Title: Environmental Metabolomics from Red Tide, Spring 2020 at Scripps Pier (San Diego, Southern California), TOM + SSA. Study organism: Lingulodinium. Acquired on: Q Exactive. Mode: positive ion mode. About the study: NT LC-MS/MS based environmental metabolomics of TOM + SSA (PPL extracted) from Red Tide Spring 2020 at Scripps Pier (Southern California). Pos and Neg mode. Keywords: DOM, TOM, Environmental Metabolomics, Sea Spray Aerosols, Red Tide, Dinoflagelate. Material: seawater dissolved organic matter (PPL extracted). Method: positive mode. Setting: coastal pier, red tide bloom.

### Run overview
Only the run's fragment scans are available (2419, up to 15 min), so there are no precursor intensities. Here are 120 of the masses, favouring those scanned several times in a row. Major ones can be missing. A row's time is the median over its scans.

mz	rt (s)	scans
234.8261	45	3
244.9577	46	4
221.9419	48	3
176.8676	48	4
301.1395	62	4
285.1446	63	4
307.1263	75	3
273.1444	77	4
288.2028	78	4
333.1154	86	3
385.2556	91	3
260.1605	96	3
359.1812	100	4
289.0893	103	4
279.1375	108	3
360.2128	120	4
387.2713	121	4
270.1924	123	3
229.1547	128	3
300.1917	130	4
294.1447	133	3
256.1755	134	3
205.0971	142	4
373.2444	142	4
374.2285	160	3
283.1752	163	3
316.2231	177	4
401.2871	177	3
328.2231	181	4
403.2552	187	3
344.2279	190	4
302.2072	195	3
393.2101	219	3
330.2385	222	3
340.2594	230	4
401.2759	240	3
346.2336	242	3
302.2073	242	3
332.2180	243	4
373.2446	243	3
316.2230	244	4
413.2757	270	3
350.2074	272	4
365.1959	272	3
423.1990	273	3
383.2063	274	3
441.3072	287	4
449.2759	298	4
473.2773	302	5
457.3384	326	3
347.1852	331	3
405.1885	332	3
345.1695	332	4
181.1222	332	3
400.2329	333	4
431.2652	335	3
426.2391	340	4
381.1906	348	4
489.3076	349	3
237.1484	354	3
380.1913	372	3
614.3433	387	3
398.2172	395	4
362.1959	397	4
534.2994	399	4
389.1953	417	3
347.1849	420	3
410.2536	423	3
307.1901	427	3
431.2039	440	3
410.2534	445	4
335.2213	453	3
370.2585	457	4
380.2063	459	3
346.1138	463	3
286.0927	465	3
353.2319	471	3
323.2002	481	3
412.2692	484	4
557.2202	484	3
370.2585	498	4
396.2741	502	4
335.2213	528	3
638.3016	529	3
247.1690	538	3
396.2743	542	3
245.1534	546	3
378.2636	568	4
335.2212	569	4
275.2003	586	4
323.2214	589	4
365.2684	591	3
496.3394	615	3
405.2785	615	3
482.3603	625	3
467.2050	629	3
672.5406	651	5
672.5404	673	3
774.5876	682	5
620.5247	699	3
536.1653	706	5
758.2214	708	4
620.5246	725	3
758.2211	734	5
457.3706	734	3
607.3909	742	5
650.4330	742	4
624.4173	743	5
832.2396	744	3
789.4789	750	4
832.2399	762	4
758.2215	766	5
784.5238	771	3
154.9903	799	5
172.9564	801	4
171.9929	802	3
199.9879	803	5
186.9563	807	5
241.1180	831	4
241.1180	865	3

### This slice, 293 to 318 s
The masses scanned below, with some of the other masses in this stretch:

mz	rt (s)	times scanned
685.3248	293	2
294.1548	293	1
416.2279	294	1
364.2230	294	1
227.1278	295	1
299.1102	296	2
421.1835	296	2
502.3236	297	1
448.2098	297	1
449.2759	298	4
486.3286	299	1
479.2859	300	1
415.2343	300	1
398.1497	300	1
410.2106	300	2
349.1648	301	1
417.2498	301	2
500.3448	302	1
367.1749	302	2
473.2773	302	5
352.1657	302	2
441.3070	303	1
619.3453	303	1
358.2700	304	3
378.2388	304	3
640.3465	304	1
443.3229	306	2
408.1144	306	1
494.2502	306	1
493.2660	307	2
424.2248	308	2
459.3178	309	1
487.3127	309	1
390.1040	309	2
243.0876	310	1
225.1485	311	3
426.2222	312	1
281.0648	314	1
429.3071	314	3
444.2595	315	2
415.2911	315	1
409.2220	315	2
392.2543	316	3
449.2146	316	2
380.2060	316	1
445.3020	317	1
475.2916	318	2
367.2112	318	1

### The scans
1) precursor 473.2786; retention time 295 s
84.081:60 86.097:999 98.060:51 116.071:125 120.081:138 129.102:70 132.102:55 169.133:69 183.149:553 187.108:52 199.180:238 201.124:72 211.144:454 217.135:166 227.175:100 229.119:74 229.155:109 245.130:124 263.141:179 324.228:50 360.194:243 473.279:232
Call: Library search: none. No confident formula. Small ions: 169.133 C9H17N2O+, 129.102 C6H13N2O+, 120.081 C8H10N+, 116.071 C5H10NO2+, 86.097 C5H12N+.

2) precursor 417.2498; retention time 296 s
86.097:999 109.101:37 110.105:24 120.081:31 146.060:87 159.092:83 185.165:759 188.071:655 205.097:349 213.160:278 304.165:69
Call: [M+H]+ of C22H32N4O4; a weak lead is CCC(C)C(N)C(=O)NC(C(=O)NC(Cc1c[nH]c2ccccc12)C(=O)O)C(C)C or something close to it. Confidence 0.52. Class: Polypeptides.
Chance of each structure for C22H32N4O4 [M+H]+: CCC(C)C(N)C(=O)NC(C(=O)NC(Cc1c[nH]c2ccccc12)C(=O)O)C(C)C, p=15% | CCC(C)C(NC(=O)C(N)C(C)C)C(=O)NC(Cc1c[nH]c2ccccc12)C(=O)O, p=8% | CC(C)CC(N)C(=O)NC(C(=O)NC(Cc1c[nH]c2ccccc12)C(=O)O)C(C)C, p=8% | not listed, p=69%

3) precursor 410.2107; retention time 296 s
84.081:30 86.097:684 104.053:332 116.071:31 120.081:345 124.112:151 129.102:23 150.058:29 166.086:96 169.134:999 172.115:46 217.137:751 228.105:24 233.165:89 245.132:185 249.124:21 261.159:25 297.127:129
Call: [M+H]+ of C20H31N3O4S; a weak lead is Ile-Met-Phe, CCC(C)C(N)C(=O)NC(CCSC)C(=O)NC(Cc1ccccc1)C(=O)O or something close to it. Confidence 0.52. Class: Polypeptides.
Chance of each structure for C20H31N3O4S [M+H]+: Ile-Met-Phe, CCC(C)C(N)C(=O)NC(CCSC)C(=O)NC(Cc1ccccc1)C(=O)O, p=12% | Leu-Met-Phe, CSCCC(NC(=O)C(N)CC(C)C)C(=O)NC(Cc1ccccc1)C(=O)O, p=7% | not listed, p=81%

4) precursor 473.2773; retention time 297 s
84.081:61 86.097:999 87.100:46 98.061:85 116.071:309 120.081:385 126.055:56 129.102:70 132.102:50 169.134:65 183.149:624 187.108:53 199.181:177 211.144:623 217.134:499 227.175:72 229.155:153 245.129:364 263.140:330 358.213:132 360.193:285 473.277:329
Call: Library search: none. Candidate ion formulas, none certain: C28H38N2NaO3+ 0.09. Small ions: 129.102 C6H13N2O+, 120.081 C8H10N+, 116.071 C5H10NO2+, 98.061 C5H8NO+, 86.097 C5H12N+.

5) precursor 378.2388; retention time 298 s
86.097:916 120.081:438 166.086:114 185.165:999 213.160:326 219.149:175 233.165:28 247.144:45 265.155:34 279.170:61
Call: [M+H]+ of C20H31N3O4; a weak lead is Ile-Val-Phe, CCC(C)C(N)C(=O)NC(C(=O)NC(Cc1ccccc1)C(=O)O)C(C)C or something close to it. Confidence 0.52. Class: Polypeptides.
Chance of each structure for C20H31N3O4 [M+H]+: Ile-Val-Phe, CCC(C)C(N)C(=O)NC(C(=O)NC(Cc1ccccc1)C(=O)O)C(C)C, p=13% | Leu-Val-Phe, CC(C)CC(N)C(=O)NC(C(=O)NC(Cc1ccccc1)C(=O)O)C(C)C, p=10% | Val-Leu-Phe, CC(C)CC(NC(=O)C(N)C(C)C)C(=O)NC(Cc1ccccc1)C(=O)O, p=7% | Val-Ile-Phe, CCC(C)C(NC(=O)C(N)C(C)C)C(=O)NC(Cc1ccccc1)C(=O)O, p=6% | not listed, p=64%

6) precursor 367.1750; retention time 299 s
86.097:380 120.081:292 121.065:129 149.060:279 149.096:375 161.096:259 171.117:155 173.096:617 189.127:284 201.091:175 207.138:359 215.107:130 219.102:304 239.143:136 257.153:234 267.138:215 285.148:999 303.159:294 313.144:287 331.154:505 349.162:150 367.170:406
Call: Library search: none. No confident formula. Mass differences fit 2 H2O to 331.154, 3 H2O to 313.144, CH2O2 + H2O to 303.159. Small ions: 171.117 C13H15+, 149.096 C10H13O+, 121.065 C8H9O+, 120.081 C8H10N+, 86.097 C5H12N+.

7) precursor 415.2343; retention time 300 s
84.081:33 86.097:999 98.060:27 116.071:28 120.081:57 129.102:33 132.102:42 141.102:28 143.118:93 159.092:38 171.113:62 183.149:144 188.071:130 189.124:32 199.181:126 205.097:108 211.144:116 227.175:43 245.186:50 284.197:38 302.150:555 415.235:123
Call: [M+H]+ of C22H30N4O4; a weak lead is CC(C)CC(N)C(=O)N1CCCC1C(=O)NC(Cc1c[nH]c2ccccc12)C(=O)O or something close to it. Confidence 0.52. Class: Carboxylic acids and derivatives.
Chance of each structure for C22H30N4O4 [M+H]+: CC(C)CC(N)C(=O)N1CCCC1C(=O)NC(Cc1c[nH]c2ccccc12)C(=O)O, p=25% | CCC(C)C(N)C(=O)N1CCCC1C(=O)NC(Cc1c[nH]c2ccccc12)C(=O)O, p=18% | not listed, p=57%

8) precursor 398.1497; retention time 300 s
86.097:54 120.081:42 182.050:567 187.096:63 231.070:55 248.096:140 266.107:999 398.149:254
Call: [M+H]+ of C16H23N5O5S, probably 2-Methylthioribosyl-trans-zeatin, CSc1nc(NCC=C(C)CO)c2ncn(C3OC(CO)C(O)C3O)c2n1. Confidence 0.70.
Chance of each structure for C16H23N5O5S [M+H]+: 2-Methylthioribosyl-trans-zeatin, CSc1nc(NCC=C(C)CO)c2ncn(C3OC(CO)C(O)C3O)c2n1, p=70% | not listed, p=30%

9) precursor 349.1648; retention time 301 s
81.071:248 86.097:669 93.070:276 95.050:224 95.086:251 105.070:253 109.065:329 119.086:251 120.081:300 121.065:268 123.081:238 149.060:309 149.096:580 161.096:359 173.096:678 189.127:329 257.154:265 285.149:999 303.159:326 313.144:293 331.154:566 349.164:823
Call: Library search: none. No confident formula. Mass differences fit H2O to 331.154, 2 H2O to 313.144, CH2O2 to 303.159, CH2O2 + H2O to 285.149. Small ions: 149.096 C10H13O+, 120.081 C8H10N+, 109.065 C7H9O+, 93.070 C7H9+, 86.097 C5H12N+.

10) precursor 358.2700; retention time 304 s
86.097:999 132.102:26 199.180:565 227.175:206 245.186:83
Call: C18H36N3O4+; most likely C18H35N3O4 as [M+H]+. No structure assigned. Confidence 0.99.
Chance of each structure for C18H35N3O4 [M+H]+: Leu-leu-leu, CC(C)CC(N)C(=O)NC(CC(C)C)C(=O)NC(CC(C)C)C(=O)O, p=15% | Ile-Ile-Ile, CCC(C)C(N)C(=O)NC(C(=O)NC(C(=O)O)C(C)CC)C(C)CC, p=4% | not listed, p=81%

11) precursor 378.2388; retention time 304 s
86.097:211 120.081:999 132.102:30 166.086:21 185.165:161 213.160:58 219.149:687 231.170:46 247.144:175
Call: [M+H]+ of C20H31N3O4; a weak lead is Phe-Leu-Val, CC(C)CC(NC(=O)C(N)Cc1ccccc1)C(=O)NC(C(=O)O)C(C)C or something close to it. Confidence 0.52.

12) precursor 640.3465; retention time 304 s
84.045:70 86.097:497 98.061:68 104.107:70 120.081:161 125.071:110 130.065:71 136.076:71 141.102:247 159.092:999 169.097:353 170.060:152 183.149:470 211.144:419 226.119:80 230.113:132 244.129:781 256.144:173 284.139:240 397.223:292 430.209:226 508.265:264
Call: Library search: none. No confident formula. Small ions: 169.097 C8H13N2O2+, 159.092 C10H11N2+, 141.102 C7H13N2O+, 120.081 C8H10N+, 86.097 C5H12N+.

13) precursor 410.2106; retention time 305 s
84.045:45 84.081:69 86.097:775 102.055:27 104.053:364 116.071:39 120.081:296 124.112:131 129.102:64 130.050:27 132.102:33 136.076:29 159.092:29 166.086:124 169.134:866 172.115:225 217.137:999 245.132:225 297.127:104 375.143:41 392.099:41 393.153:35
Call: [M+H]+ of C20H31N3O4S; a weak lead is Ile-Met-Phe, CCC(C)C(N)C(=O)NC(CCSC)C(=O)NC(Cc1ccccc1)C(=O)O or something close to it. Confidence 0.52. Class: Polypeptides.
Chance of each structure for C20H31N3O4S [M+H]+: Ile-Met-Phe, CCC(C)C(N)C(=O)NC(CCSC)C(=O)NC(Cc1ccccc1)C(=O)O, p=12% | Leu-Met-Phe, CSCCC(NC(=O)C(N)CC(C)C)C(=O)NC(Cc1ccccc1)C(=O)O, p=7% | not listed, p=81%

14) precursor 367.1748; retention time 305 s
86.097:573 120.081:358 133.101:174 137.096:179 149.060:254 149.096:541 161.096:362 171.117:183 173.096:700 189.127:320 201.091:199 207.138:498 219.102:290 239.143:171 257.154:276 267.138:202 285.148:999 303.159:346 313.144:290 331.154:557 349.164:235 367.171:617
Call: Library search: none. No confident formula. Mass differences fit 2 H2O to 331.154, 3 H2O to 313.144, CH2O2 + H2O to 303.159. Small ions: 171.117 C13H15+, 149.096 C10H13O+, 137.096 C9H13O+, 120.081 C8H10N+, 86.097 C5H12N+.

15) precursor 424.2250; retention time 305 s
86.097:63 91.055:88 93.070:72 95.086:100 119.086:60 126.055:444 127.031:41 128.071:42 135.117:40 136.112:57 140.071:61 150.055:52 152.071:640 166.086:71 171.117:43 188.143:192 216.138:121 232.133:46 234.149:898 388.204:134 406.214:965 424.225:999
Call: C23H35ClNO4+; most likely C23H34ClNO4 as [M+H]+. No structure assigned. Confidence 0.89.

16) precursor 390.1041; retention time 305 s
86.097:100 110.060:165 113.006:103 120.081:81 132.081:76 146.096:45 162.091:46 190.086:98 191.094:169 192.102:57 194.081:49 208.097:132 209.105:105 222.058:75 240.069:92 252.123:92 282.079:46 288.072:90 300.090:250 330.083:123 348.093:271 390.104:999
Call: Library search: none. Candidate ion formulas, none certain: C16H24NO6S2+ 0.65. If right, neutral C16H23NO6S2, [M+H]+. Mass differences fit C2H2O to 348.093, C2H4O2 to 330.083. Small ions: 146.096 C10H12N+, 132.081 C9H10N+, 120.081 C8H10N+, 110.060 C6H8NO+, 86.097 C5H12N+.

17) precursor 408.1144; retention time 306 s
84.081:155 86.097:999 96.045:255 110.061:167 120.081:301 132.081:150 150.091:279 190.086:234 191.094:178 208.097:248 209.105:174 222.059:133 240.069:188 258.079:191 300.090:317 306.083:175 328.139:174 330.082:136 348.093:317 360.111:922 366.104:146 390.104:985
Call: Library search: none. Candidate ion formulas, none certain: C16H26NO7S2+ 0.85. If right, neutral C16H25NO7S2, [M+H]+. Mass differences fit H2O to 390.104, C2H2O to 366.104, CH4S to 360.111, C2H4O2 to 348.093. Small ions: 150.091 C9H12NO+, 120.081 C8H10N+, 110.061 C6H8NO+, 96.045 C5H6NO+, 86.097 C5H12N+.

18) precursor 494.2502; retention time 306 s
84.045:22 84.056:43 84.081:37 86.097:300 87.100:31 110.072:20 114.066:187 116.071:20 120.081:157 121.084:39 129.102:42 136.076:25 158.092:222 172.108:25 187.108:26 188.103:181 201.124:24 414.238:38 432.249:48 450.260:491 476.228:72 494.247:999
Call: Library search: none. No confident formula. Small ions: 158.092 C6H12N3O2+, 120.081 C8H10N+, 114.066 C4H8N3O+, 86.097 C5H12N+, 84.056 C3H6N3+.

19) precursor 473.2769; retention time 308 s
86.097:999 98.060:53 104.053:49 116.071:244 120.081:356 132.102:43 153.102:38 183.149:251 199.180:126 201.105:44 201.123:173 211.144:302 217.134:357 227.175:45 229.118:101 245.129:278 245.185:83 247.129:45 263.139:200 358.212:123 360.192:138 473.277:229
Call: C25H37N4O5+; most likely C25H36N4O5 as [M+H]+. No structure assigned. A better scan would help confirm this. Confidence 0.79.
Chance of each structure for C25H36N4O5 [M+H]+: CCC(C)C(NC(=O)C1CCCN1)C(=O)N1CCCC1C(=O)NC(Cc1ccccc1)C(=O)O (in silico), p=10% | CC(C)CC(NC(=O)C1CCCN1)C(=O)N1CCCC1C(=O)NC(Cc1ccccc1)C(=O)O (in silico), p=3% | not listed, p=87%

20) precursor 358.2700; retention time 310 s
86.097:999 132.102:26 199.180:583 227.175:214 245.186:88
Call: C18H36N3O4+; most likely C18H35N3O4 as [M+H]+. No structure assigned. Confidence 0.99.
Chance of each structure for C18H35N3O4 [M+H]+: Leu-leu-leu, CC(C)CC(N)C(=O)NC(CC(C)C)C(=O)NC(CC(C)C)C(=O)O, p=15% | Ile-Ile-Ile, CCC(C)C(N)C(=O)NC(C(=O)NC(C(=O)O)C(C)CC)C(C)CC, p=4% | not listed, p=81%

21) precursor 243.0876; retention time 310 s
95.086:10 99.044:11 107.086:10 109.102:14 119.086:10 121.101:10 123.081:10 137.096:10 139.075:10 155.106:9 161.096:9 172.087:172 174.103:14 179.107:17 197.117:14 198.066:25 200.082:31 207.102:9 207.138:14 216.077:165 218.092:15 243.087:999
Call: [M+H]+ of C12H10N4O2; probably lumichrome, Cc1cc2nc3[nH]c(=O)[nH]c(=O)c3nc2cc1C or a near isomer. Confidence 0.87.

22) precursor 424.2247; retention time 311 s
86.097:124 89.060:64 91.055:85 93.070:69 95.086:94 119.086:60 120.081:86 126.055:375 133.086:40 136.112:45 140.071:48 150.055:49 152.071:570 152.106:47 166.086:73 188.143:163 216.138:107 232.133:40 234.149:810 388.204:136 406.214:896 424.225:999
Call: C23H35ClNO4+; most likely C23H34ClNO4 as [M+H]+. No structure assigned. Confidence 0.88.

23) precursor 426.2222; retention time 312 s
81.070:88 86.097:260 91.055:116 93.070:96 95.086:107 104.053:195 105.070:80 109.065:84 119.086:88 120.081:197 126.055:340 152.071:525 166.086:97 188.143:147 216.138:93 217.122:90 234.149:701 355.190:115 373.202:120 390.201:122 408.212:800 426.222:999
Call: Best ion formula, uncertain: C23H35ClNO4+. What was isolated is the M+2 isotope of that ion. Confidence 0.58.

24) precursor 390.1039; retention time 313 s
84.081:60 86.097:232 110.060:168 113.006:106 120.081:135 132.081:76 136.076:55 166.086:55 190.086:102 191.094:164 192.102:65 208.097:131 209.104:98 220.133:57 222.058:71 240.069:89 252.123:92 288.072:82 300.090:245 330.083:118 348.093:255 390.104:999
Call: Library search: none. Candidate ion formulas, none certain: C16H24NO6S2+ 0.81. If right, neutral C16H23NO6S2, [M+H]+. Mass differences fit C2H2O to 348.093, C2H4O2 to 330.083. Small ions: 132.081 C9H10N+, 120.081 C8H10N+, 110.060 C6H8NO+, 86.097 C5H12N+, 84.081 C5H10N+.

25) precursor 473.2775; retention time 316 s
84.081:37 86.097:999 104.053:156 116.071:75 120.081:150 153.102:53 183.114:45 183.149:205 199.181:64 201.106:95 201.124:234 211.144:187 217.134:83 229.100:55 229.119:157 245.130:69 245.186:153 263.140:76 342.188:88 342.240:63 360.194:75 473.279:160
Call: C25H37N4O5+; most likely C25H36N4O5 as [M+H]+. No structure assigned. A better scan would help confirm this. Confidence 0.72.
Chance of each structure for C25H36N4O5 [M+H]+: CCC(C)C(NC(=O)C1CCCN1)C(=O)N1CCCC1C(=O)NC(Cc1ccccc1)C(=O)O (in silico), p=10% | CC(C)CC(NC(=O)C1CCCN1)C(=O)N1CCCC1C(=O)NC(Cc1ccccc1)C(=O)O (in silico), p=3% | not listed, p=87%

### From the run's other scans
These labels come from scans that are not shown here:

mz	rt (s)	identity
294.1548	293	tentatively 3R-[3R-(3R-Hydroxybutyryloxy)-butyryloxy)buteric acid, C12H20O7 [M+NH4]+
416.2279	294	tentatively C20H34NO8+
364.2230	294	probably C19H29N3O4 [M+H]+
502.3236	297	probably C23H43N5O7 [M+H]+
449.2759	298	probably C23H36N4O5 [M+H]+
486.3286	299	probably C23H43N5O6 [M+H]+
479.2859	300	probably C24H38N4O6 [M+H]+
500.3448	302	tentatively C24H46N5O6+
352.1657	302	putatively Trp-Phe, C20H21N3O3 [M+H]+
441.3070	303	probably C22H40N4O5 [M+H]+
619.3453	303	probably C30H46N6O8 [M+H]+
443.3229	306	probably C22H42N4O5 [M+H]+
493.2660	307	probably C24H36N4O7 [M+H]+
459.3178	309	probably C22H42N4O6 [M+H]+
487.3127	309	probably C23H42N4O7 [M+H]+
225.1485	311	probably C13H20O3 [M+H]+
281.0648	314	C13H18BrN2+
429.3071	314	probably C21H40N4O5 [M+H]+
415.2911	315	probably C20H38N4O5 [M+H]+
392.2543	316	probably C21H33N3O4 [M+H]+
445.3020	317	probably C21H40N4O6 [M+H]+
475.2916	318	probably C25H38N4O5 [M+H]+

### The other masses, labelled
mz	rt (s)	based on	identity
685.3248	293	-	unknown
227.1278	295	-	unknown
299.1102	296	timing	probably [M+Na]+ of the molecule that gives 294.1548 (C12H20O7)
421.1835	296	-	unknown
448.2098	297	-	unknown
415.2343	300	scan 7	tentatively CC(C)CC(N)C(=O)N1CCCC1C(=O)NC(Cc1c[nH]c2ccccc12)C(=O)O or an isomer, C22H30N4O4 [M+H]+
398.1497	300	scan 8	likely 2-Methylthioribosyl-trans-zeatin, C16H23N5O5S [M+H]+
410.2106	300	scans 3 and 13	tentatively Ile-Met-Phe or an isomer, C20H31N3O4S [M+H]+
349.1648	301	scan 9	unknown
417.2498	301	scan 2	tentatively CCC(C)C(N)C(=O)NC(C(=O)NC(Cc1c[nH]c2ccccc12)C(=O)O)C(C)C or an isomer, C22H32N4O4 [M+H]+
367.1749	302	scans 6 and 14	unknown
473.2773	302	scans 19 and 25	probably C25H36N4O5 [M+H]+
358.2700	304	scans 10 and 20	probably C18H35N3O4 [M+H]+
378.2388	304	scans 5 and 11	tentatively Ile-Val-Phe or an isomer, C20H31N3O4 [M+H]+
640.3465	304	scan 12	unknown
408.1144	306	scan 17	unknown
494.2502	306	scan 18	unknown
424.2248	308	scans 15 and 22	probably C23H34ClNO4 [M+H]+
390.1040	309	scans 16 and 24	unknown
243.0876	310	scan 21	likely lumichrome or an isomer, C12H10N4O2 [M+H]+
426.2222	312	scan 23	perhaps an isotope peak of C23H35ClNO4+
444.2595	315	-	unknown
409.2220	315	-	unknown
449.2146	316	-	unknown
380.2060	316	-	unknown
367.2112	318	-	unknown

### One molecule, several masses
- At 293 s, 2 masses probably come from one molecule, tentatively 3R-[3R-(3R-Hydroxybutyryloxy)-butyryloxy)buteric acid (C12H20O7): 294.1548 [M+NH4]+ and 299.1102 [M+Na]+.